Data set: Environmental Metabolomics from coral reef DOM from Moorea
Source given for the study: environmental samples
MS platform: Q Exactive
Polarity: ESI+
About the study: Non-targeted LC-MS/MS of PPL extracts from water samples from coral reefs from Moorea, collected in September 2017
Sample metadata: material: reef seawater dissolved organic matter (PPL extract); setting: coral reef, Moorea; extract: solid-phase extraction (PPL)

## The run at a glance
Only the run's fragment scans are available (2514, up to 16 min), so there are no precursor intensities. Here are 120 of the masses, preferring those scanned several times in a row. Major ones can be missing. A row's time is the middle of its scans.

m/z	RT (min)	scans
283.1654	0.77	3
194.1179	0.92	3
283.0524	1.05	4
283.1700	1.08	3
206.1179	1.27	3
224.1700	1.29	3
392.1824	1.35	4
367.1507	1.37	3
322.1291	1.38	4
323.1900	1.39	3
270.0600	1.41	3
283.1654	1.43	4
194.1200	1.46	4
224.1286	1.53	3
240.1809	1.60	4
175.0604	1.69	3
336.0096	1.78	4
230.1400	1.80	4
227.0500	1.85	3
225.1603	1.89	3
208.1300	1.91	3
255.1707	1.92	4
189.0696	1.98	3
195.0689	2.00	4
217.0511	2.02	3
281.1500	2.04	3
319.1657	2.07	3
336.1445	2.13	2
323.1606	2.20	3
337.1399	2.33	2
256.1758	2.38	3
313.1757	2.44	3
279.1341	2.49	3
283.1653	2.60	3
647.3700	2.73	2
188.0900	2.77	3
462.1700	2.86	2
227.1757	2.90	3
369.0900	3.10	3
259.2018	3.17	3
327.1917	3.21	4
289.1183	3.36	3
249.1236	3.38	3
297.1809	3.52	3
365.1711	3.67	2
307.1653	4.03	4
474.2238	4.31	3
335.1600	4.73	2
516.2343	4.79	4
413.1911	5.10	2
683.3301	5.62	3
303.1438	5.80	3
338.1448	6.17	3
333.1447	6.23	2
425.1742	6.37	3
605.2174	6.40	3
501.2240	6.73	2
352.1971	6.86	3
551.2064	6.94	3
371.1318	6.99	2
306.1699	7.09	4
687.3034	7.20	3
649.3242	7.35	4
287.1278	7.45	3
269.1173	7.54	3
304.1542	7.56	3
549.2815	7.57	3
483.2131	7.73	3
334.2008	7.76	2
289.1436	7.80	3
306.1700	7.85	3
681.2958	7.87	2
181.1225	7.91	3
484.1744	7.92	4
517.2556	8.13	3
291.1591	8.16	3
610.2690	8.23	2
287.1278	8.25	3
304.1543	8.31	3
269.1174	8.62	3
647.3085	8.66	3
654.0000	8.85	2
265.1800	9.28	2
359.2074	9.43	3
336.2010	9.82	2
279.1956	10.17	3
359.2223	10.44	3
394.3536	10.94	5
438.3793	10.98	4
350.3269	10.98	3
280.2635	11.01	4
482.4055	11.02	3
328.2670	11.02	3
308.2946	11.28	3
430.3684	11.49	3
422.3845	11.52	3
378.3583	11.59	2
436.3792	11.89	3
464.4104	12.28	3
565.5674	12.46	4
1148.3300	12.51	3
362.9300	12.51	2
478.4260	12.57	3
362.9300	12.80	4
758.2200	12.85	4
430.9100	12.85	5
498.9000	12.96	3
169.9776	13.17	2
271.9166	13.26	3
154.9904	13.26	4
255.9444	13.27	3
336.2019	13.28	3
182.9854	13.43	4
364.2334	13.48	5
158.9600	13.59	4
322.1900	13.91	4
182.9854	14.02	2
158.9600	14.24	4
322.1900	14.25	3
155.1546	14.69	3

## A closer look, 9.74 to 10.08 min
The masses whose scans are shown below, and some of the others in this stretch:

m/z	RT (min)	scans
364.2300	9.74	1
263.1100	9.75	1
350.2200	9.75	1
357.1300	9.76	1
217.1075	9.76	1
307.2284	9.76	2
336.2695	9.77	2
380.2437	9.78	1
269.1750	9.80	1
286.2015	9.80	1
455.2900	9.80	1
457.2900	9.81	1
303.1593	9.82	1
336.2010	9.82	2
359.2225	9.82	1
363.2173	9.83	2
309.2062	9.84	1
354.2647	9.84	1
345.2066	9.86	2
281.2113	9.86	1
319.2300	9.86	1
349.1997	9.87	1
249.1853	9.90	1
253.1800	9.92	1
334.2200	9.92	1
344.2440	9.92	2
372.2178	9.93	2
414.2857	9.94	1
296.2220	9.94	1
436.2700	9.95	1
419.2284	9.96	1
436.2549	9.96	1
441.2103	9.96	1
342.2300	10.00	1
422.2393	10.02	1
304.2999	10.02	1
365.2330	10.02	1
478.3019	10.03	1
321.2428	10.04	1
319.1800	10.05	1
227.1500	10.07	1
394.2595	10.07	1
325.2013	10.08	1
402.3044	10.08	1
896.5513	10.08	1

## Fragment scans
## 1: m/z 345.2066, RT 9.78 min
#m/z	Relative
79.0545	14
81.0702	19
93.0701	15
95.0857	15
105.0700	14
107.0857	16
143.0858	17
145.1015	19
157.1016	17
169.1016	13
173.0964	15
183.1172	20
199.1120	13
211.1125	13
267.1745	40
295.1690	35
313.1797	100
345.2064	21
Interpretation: The ion is C21H29O4+.
Fragment ions:
79.0545 = C6H7+
81.0702 = C6H9+
93.0701 = C7H9+
95.0857 = C7H11+
105.0700 = C8H9+
107.0857 = C8H11+
143.0858 = C11H11+
145.1015 = C11H13+
157.1016 = C12H13+ loss of C9H16O4
169.1016 = C13H13+ loss of C8H16O4
173.0964 = C12H13O+ loss of C9H16O3
183.1172 = C14H15+ loss of C7H14O4
199.1120 = C14H15O+ loss of C7H14O3
211.1125 = C15H15O+ loss of C6H14O3
267.1745 = C19H23O+ loss of C2H6O3
295.1690 = C20H23O2+
313.1797 = C20H25O3+ loss of CH4O
345.2064 = C21H29O4+ precursor

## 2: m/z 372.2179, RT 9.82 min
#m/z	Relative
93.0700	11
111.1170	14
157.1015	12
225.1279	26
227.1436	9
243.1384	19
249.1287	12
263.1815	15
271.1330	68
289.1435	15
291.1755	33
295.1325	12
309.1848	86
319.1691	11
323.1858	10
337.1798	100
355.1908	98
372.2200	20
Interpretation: Likely formula C22H26O4 ([M+NH4]+, ion C22H30NO4+).
Fragment ions:
93.0700 = C7H9+
111.1170 = C8H15+
157.1015 = C12H13+
225.1279 = C16H17O+ loss of C6H13NO3
227.1436 = C16H19O+ loss of C6H11NO3
243.1384 = C16H19O2+ loss of C6H11NO2
271.1330 = C17H19O3+ loss of C5H11NO
289.1435 = C17H21O4+ loss of C5H9N
291.1755 = C21H23O+
295.1325 = C19H19O3+
309.1848 = C21H25O2+ loss of CH5NO2
319.1691 = C22H23O2+ loss of 2 H2O + NH3
337.1798 = C22H25O3+ loss of H2O + NH3
355.1908 = C22H27O4+ loss of NH3
372.2200 = C22H30NO4+ precursor

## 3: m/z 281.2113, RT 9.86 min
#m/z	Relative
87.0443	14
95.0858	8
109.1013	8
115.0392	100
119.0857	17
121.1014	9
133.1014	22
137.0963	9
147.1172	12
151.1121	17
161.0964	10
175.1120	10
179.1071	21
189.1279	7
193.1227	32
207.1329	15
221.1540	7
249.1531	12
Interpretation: The ion is C17H29O3+.
Fragment ions:
87.0443 = C4H7O2+ loss of C13H22O
95.0858 = C7H11+ loss of C10H18O3
109.1013 = C8H13+ loss of C9H16O3
115.0392 = C5H7O3+ loss of C12H22
119.0857 = C9H11+ loss of C8H18O3
121.1014 = C9H13+ loss of C8H16O3
133.1014 = C10H13+ loss of C7H16O3
137.0963 = C9H13O+ loss of C8H16O2
147.1172 = C11H15+ loss of C6H14O3
151.1121 = C10H15O+ loss of C7H14O2
179.1071 = C11H15O2+ loss of C6H14O
193.1227 = C12H17O2+ loss of C5H12O
221.1540 = C14H21O2+ loss of C3H8O

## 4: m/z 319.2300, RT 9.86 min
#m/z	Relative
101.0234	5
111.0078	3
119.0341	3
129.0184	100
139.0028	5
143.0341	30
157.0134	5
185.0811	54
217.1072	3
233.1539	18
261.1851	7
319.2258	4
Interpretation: Fragments with one fitting formula: 101.0234 C4H5O3+. No formula scored well. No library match.

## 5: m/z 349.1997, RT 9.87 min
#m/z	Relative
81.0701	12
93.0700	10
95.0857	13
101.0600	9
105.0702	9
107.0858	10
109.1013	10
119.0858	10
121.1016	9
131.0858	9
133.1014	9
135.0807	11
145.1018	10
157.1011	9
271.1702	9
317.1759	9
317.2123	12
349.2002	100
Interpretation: Tentative composition C20H29O5+. The call may need more than this one scan.
Fragment ions:
81.0701 = C6H9+
93.0700 = C7H9+
95.0857 = C7H11+
101.0600 = C5H9O2+
105.0702 = C8H9+
107.0858 = C8H11+
109.1013 = C8H13+
119.0858 = C9H11+
121.1016 = C9H13+
131.0858 = C10H11+
133.1014 = C10H13+
135.0807 = C9H11O+
145.1018 = C11H13+
157.1011 = C12H13+ loss of C8H16O5
271.1702 = C18H23O2+ loss of C2H6O3
317.1759 = C19H25O4+ loss of CH4O
349.2002 = C20H29O5+ precursor

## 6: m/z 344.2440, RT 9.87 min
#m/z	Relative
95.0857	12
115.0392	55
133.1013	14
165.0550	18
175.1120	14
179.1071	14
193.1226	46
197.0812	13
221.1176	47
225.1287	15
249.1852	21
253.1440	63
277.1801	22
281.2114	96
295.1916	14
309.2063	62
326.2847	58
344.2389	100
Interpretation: Neutral losses: H2O + NH3 to 309.2063. Fragments with one fitting formula: 133.1013 C10H13+, 115.0392 C5H7O3+, 95.0857 C7H11+. Candidate ion formulas, none certain: C18H34NO5+, score 0.15. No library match.

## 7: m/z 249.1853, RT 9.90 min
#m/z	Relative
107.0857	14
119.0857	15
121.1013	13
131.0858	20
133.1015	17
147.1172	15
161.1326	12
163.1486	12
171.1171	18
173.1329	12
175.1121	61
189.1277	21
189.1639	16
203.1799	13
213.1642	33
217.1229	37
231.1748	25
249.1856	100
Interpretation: The ion is C16H25O2+. This scan alone may not settle the call.
Fragment ions:
107.0857 = C8H11+ loss of C8H14O2
119.0857 = C9H11+ loss of C7H14O2
121.1013 = C9H13+ loss of C7H12O2
131.0858 = C10H11+ loss of C6H14O2
133.1015 = C10H13+ loss of C6H12O2
147.1172 = C11H15+ loss of C5H10O2
161.1326 = C12H17+ loss of C4H8O2
163.1486 = C12H19+ loss of C4H6O2
171.1171 = C13H15+
173.1329 = C13H17+ loss of C3H8O2
175.1121 = C12H15O+ loss of C4H10O
189.1277 = C13H17O+ loss of C3H8O
189.1639 = C14H21+ loss of C2H4O2
203.1799 = C15H23+ loss of CH2O2
213.1642 = C16H21+ loss of 2 H2O
231.1748 = C16H23O+ loss of H2O
249.1856 = C16H25O2+ precursor

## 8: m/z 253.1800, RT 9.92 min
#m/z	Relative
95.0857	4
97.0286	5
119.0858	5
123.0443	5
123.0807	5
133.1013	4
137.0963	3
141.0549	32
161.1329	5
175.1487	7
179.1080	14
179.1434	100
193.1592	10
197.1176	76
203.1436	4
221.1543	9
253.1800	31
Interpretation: Likely formula C15H24O3 ([M+H]+, ion C15H25O3+).
Fragment ions:
97.0286 = C5H5O2+ loss of C10H20O
119.0858 = C9H11+ loss of C6H14O3
123.0443 = C7H7O2+ loss of C8H18O
123.0807 = C8H11O+ loss of C7H14O2
133.1013 = C10H13+ loss of C5H12O3
141.0549 = C7H9O3+ loss of C8H16
161.1329 = C12H17+ loss of C3H8O3
175.1487 = C13H19+ loss of C2H6O3
179.1434 = C12H19O+ loss of C3H6O2
193.1592 = C13H21O+ loss of C2H4O2
197.1176 = C11H17O3+ loss of C4H8
221.1543 = C14H21O2+ loss of CH4O
253.1800 = C15H25O3+ precursor

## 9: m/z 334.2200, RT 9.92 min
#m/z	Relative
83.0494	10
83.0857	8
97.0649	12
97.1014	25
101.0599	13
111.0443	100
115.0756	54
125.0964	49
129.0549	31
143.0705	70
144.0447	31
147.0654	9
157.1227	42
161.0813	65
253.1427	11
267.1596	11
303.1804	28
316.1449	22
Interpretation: Fragments with one fitting formula: 129.0549 C6H9O3+, 125.0964 C8H13O+, 115.0756 C6H11O2+, 111.0443 C6H7O2+, 101.0599 C5H9O2+, 97.1014 C7H13+, 97.0649 C6H9O+, 83.0857 C6H11+, 83.0494 C5H7O+. No formula scored well. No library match.

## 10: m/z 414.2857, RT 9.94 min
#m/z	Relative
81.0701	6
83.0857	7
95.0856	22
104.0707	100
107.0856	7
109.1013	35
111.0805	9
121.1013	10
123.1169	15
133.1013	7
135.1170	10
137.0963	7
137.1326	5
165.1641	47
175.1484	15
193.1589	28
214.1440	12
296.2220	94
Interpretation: Likely formula C22H39NO6 ([M+H]+, ion C22H40NO6+).
Fragment ions:
81.0701 = C6H9+
83.0857 = C6H11+
95.0856 = C7H11+
104.0707 = C4H10NO2+
107.0856 = C8H11+
109.1013 = C8H13+
111.0805 = C7H11O+
121.1013 = C9H13+
123.1169 = C9H15+
133.1013 = C10H13+
135.1170 = C10H15+
137.0963 = C9H13O+
137.1326 = C10H17+
165.1641 = C12H21+
175.1484 = C13H19+
193.1589 = C13H21O+
214.1440 = C11H20NO3+
296.2220 = C17H30NO3+ loss of C5H10O3

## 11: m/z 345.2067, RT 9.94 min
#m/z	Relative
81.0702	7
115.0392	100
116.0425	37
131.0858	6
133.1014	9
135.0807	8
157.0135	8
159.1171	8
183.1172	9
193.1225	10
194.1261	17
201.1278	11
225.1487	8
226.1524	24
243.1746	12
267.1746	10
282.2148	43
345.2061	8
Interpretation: Tentative composition C21H29O4+.
Fragment ions:
81.0702 = C6H9+
115.0392 = C5H7O3+
131.0858 = C10H11+
133.1014 = C10H13+
135.0807 = C9H11O+
159.1171 = C12H15+ loss of C9H14O4
183.1172 = C14H15+ loss of C7H14O4
193.1225 = C12H17O2+ loss of C9H12O2
201.1278 = C14H17O+ loss of C7H12O3
225.1487 = C13H21O3+ loss of C8H8O
243.1746 = C17H23O+ loss of C4H6O3
267.1746 = C19H23O+ loss of C2H6O3
345.2061 = C21H29O4+ precursor

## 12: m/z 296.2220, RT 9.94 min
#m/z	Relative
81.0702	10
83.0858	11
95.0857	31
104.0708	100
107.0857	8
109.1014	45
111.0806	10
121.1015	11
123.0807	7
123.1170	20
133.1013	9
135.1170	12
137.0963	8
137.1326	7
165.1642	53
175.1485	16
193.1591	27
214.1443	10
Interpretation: The ion is C17H30NO3+.
Fragment ions:
81.0702 = C6H9+
83.0858 = C6H11+
95.0857 = C7H11+
104.0708 = C4H10NO2+ loss of C13H20O
107.0857 = C8H11+ loss of C9H19NO3
109.1014 = C8H13+ loss of C9H17NO3
111.0806 = C7H11O+ loss of C10H19NO2
121.1015 = C9H13+ loss of C8H17NO3
123.0807 = C8H11O+ loss of C9H19NO2
123.1170 = C9H15+ loss of C8H15NO3
133.1013 = C10H13+ loss of C7H17NO3
135.1170 = C10H15+ loss of C7H15NO3
137.0963 = C9H13O+ loss of C8H17NO2
137.1326 = C10H17+ loss of C7H13NO3
165.1642 = C12H21+ loss of C5H9NO3
175.1485 = C13H19+ loss of C4H11NO3
193.1591 = C13H21O+ loss of C4H9NO2
214.1443 = C11H20NO3+ loss of C6H10

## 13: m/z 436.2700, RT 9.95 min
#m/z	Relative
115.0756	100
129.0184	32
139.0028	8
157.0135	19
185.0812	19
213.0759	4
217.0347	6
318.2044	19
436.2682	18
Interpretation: Tentative composition C24H38NO6+. This ion alone may not settle the call.
Fragment ions:
115.0756 = C6H11O2+
129.0184 = C5H5O4+
157.0135 = C6H5O5+
185.0812 = C9H13O4+
436.2682 = C24H38NO6+ precursor

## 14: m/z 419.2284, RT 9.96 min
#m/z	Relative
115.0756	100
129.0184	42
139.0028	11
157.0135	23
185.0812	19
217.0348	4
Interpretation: [M+H]+ of C20H34O9; a weak lead is CCCCOC(=O)COC(=O)CC(O)(CC(=O)OCCCC)C(=O)OCCCC or something close to it. Likely class: Carboxylic acids and derivatives.
Fragment ions:
115.0756 = C6H11O2+
129.0184 = C5H5O4+
157.0135 = C6H5O5+
185.0812 = C9H13O4+
217.0348 = C8H9O7+

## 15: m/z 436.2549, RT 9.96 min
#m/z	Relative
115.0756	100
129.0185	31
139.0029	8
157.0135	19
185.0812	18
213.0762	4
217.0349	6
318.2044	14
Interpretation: Elutes with scan 14, and the two masses fit one molecule, C20H34O9, as [M+H]+ there and [M+NH4]+ here. [M+NH4]+ of C20H34O9; a weak lead is CCCCOC(=O)COC(=O)CC(O)(CC(=O)OCCCC)C(=O)OCCCC or something close to it. Likely class: Carboxylic acids and derivatives.
Fragment ions:
115.0756 = C6H11O2+
129.0185 = C5H5O4+
157.0135 = C6H5O5+
185.0812 = C9H13O4+
217.0349 = C8H9O7+

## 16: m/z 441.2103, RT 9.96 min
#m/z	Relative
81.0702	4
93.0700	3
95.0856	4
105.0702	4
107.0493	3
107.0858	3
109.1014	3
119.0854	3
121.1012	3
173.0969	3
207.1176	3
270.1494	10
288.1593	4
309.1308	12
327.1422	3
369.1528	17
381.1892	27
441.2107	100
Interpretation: Comes out with scan 14, and the two masses fit one molecule, C20H34O9, as [M+H]+ there and [M+Na]+ here. That would make the ion C20H34NaO9+.
Fragment ions:
81.0702 = C6H9+
93.0700 = C7H9+
95.0856 = C7H11+
105.0702 = C8H9+
107.0493 = C7H7O+
107.0858 = C8H11+
109.1014 = C8H13+
119.0854 = C9H11+
121.1012 = C9H13+
173.0969 = C12H13O+
207.1176 = C16H15+
309.1308 = C14H22NaO6+ loss of C6H12O3
327.1422 = C14H24NaO7+ loss of C6H10O2
369.1528 = C16H26NaO8+ loss of C4H8O
381.1892 = C18H30NaO7+ loss of C2H4O2
441.2107 = C20H34NaO9+ precursor

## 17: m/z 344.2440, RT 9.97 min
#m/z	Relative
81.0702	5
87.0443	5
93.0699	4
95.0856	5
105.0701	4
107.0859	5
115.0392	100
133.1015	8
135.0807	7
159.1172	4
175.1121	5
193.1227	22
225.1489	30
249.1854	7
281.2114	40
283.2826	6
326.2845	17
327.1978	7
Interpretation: Tentative composition C18H34NO5+.
Fragment ions:
81.0702 = C6H9+
87.0443 = C4H7O2+
93.0699 = C7H9+
95.0856 = C7H11+
105.0701 = C8H9+
107.0859 = C8H11+
115.0392 = C5H7O3+
133.1015 = C10H13+
135.0807 = C9H11O+
159.1172 = C12H15+
175.1121 = C12H15O+
225.1489 = C13H21O3+ loss of C5H13NO2
249.1854 = C16H25O2+
281.2114 = C17H29O3+ loss of CH5NO2

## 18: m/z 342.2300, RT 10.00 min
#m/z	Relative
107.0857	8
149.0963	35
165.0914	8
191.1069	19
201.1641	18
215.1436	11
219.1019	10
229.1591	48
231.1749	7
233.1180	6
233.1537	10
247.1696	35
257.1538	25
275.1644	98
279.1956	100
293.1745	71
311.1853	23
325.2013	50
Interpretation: Likely formula C18H28O5 ([M+NH4]+, ion C18H32NO5+).
Fragment ions:
107.0857 = C8H11+
149.0963 = C10H13O+ loss of C8H19NO4
165.0914 = C10H13O2+ loss of C8H19NO3
201.1641 = C15H21+
215.1436 = C15H19O+
229.1591 = C16H21O+
231.1749 = C16H23O+
233.1537 = C15H21O2+
247.1696 = C16H23O2+
257.1538 = C17H21O2+
275.1644 = C17H23O3+
279.1956 = C17H27O3+ loss of CH5NO2
293.1745 = C17H25O4+
311.1853 = C17H27O5+ loss of CH5N
325.2013 = C18H29O5+ loss of NH3

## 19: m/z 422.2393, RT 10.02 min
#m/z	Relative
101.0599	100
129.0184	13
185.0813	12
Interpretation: Likely formula C19H32O9 ([M+NH4]+, ion C19H36NO9+). Likely class: Carboxylic acids and derivatives.
Fragment ions:
101.0599 = C5H9O2+
129.0184 = C5H5O4+
185.0813 = C9H13O4+

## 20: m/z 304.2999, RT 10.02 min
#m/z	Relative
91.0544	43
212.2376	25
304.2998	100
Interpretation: [M]+ of C21H38N: Benzododecinium, CCCCCCCCCCCC[N+](C)(C)Cc1ccccc1, or an isomer much like it. Likely class: Benzene and substituted derivatives.
Fragment ions:
91.0544 = C7H7+
212.2376 = C14H30N+ loss of C7H8
304.2998 = C21H38N+ precursor

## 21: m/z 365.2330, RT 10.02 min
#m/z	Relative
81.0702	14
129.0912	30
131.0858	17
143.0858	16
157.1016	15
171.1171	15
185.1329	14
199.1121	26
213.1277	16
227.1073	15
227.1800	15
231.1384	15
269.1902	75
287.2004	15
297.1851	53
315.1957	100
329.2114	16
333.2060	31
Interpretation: Likely formula C21H32O5 ([M+H]+, ion C21H33O5+).
Fragment ions:
81.0702 = C6H9+
129.0912 = C7H13O2+
131.0858 = C10H11+
143.0858 = C11H11+
157.1016 = C12H13+
171.1171 = C13H15+ loss of C8H18O5
185.1329 = C14H17+ loss of C7H16O5
199.1121 = C14H15O+
227.1800 = C17H23+ loss of C4H10O5
231.1384 = C15H19O2+ loss of C6H14O3
269.1902 = C19H25O+
287.2004 = C19H27O2+ loss of C2H6O3
297.1851 = C20H25O2+
315.1957 = C20H27O3+
329.2114 = C21H29O3+ loss of 2 H2O
333.2060 = C20H29O4+ loss of CH4O

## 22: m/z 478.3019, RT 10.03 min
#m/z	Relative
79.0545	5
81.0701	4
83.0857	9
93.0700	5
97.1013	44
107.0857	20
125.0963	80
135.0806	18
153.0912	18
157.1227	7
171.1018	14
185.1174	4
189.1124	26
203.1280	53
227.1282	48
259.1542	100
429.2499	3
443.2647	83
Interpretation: Tentative composition C23H44NO9+.
Fragment ions:
79.0545 = C6H7+
83.0857 = C6H11+
93.0700 = C7H9+
97.1013 = C7H13+
107.0857 = C8H11+
125.0963 = C8H13O+
135.0806 = C9H11O+
153.0912 = C9H13O2+
157.1227 = C9H17O2+
171.1018 = C9H15O3+
185.1174 = C10H17O3+
189.1124 = C9H17O4+
203.1280 = C10H19O4+
227.1282 = C12H19O4+
259.1542 = C13H23O5+
443.2647 = C23H39O8+ loss of H2O + NH3

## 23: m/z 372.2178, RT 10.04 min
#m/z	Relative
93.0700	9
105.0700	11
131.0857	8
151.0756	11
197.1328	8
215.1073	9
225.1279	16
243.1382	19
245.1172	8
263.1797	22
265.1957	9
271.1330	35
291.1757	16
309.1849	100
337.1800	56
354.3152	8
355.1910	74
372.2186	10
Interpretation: Likely formula C22H26O4 ([M+NH4]+, ion C22H30NO4+).
Fragment ions:
93.0700 = C7H9+
105.0700 = C8H9+
131.0857 = C10H11+
151.0756 = C9H11O2+
197.1328 = C15H17+ loss of C7H13NO4
215.1073 = C14H15O2+ loss of C8H15NO2
225.1279 = C16H17O+ loss of C6H13NO3
243.1382 = C16H19O2+ loss of C6H11NO2
245.1172 = C15H17O3+ loss of C7H13NO
263.1797 = C20H23+ loss of C2H7NO4
265.1957 = C20H25+ loss of C2H5NO4
271.1330 = C17H19O3+ loss of C5H11NO
291.1757 = C21H23O+
309.1849 = C21H25O2+ loss of CH5NO2
337.1800 = C22H25O3+ loss of H2O + NH3
355.1910 = C22H27O4+ loss of NH3
372.2186 = C22H30NO4+ precursor

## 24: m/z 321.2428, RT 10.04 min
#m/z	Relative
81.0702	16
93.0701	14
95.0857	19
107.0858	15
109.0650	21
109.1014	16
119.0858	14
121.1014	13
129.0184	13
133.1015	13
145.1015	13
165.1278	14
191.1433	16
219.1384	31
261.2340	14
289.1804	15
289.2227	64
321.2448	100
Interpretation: The ion is C20H33O3+.
Fragment ions:
81.0702 = C6H9+
93.0701 = C7H9+
95.0857 = C7H11+
107.0858 = C8H11+
109.0650 = C7H9O+
109.1014 = C8H13+
119.0858 = C9H11+
121.1014 = C9H13+
133.1015 = C10H13+ loss of C10H20O3
145.1015 = C11H13+ loss of C9H20O3
165.1278 = C11H17O+ loss of C9H16O2
191.1433 = C13H19O+ loss of C7H14O2
219.1384 = C14H19O2+ loss of C6H14O
321.2448 = C20H33O3+ precursor

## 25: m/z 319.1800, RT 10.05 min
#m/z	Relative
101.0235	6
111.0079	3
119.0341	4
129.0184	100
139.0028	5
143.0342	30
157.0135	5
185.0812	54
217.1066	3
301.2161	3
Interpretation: Fragments with one fitting formula: 101.0235 C4H5O3+. No formula scored well. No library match.

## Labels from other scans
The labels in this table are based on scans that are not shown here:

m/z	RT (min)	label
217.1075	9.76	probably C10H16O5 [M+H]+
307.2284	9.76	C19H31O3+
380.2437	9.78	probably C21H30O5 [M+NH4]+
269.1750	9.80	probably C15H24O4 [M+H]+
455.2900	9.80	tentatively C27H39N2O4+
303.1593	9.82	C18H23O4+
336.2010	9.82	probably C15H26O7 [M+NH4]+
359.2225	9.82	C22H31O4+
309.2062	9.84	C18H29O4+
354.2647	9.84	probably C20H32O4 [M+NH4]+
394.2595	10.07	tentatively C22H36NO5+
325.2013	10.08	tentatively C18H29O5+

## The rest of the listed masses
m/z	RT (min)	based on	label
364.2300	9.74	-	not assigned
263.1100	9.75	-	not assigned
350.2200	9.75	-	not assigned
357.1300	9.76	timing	probably [M+K]+ of the molecule that gives 336.2010 (C15H26O7)
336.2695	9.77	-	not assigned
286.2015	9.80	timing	probably [M+NH4]+ of the molecule that gives 269.1750 (C15H24O4)
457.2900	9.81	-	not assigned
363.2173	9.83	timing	probably [M+H]+ of the molecule that gives 380.2437 (C21H30O5)
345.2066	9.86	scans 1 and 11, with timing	probably [M+H-H2O]+ of the molecule that gives 380.2437 (C21H30O5)
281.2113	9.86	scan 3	C17H29O3+
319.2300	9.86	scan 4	not assigned
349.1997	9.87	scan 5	tentatively C20H29O5+
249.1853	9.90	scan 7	probably C16H25O2+
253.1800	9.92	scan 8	probably C15H24O3 [M+H]+
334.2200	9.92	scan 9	not assigned
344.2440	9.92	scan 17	tentatively C18H34NO5+
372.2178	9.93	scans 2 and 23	probably C22H26O4 [M+NH4]+
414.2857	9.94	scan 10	probably C22H39NO6 [M+H]+
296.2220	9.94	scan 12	C17H30NO3+
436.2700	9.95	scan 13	tentatively C24H38NO6+
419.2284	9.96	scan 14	tentatively CCCCOC(=O)COC(=O)CC(O)(CC(=O)OCCCC)C(=O)OCCCC or an isomer, C20H34O9 [M+H]+, usually a lab contaminant
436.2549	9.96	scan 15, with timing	probably [M+NH4]+ of the molecule that gives 419.2284 (C20H34O9), usually a lab contaminant
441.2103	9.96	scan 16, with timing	probably [M+Na]+ of the molecule that gives 419.2284 (C20H34O9), usually a lab contaminant
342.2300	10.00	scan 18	probably C18H28O5 [M+NH4]+
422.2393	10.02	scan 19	probably C19H32O9 [M+NH4]+
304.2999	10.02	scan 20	Benzododecinium or an isomer, C21H38N [M]+, usually a lab contaminant
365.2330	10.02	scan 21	probably C21H32O5 [M+H]+
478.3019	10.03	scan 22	tentatively C23H44NO9+
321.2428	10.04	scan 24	C20H33O3+
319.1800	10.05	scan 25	not assigned
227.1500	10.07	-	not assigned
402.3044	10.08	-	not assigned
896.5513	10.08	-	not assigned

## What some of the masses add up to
- At 9.78 min, 3 masses probably come from one molecule, C21H30O5: 380.2437 [M+NH4]+, 363.2173 [M+H]+ and 345.2066 [M+H-H2O]+.
- At 9.80 min, 2 masses probably come from one molecule, C15H24O4: 269.1750 [M+H]+ and 286.2015 [M+NH4]+.
- At 9.82 min, 2 masses probably come from one molecule, C15H26O7: 336.2010 [M+NH4]+ and 357.1300 [M+K]+.
- At 9.96 min, 3 masses probably come from one molecule, tentatively CCCCOC(=O)COC(=O)CC(O)(CC(=O)OCCCC)C(=O)OCCCC or an isomer (C20H34O9), usually a lab contaminant: 419.2284 [M+H]+, 441.2103 [M+Na]+ and 436.2549 [M+NH4]+.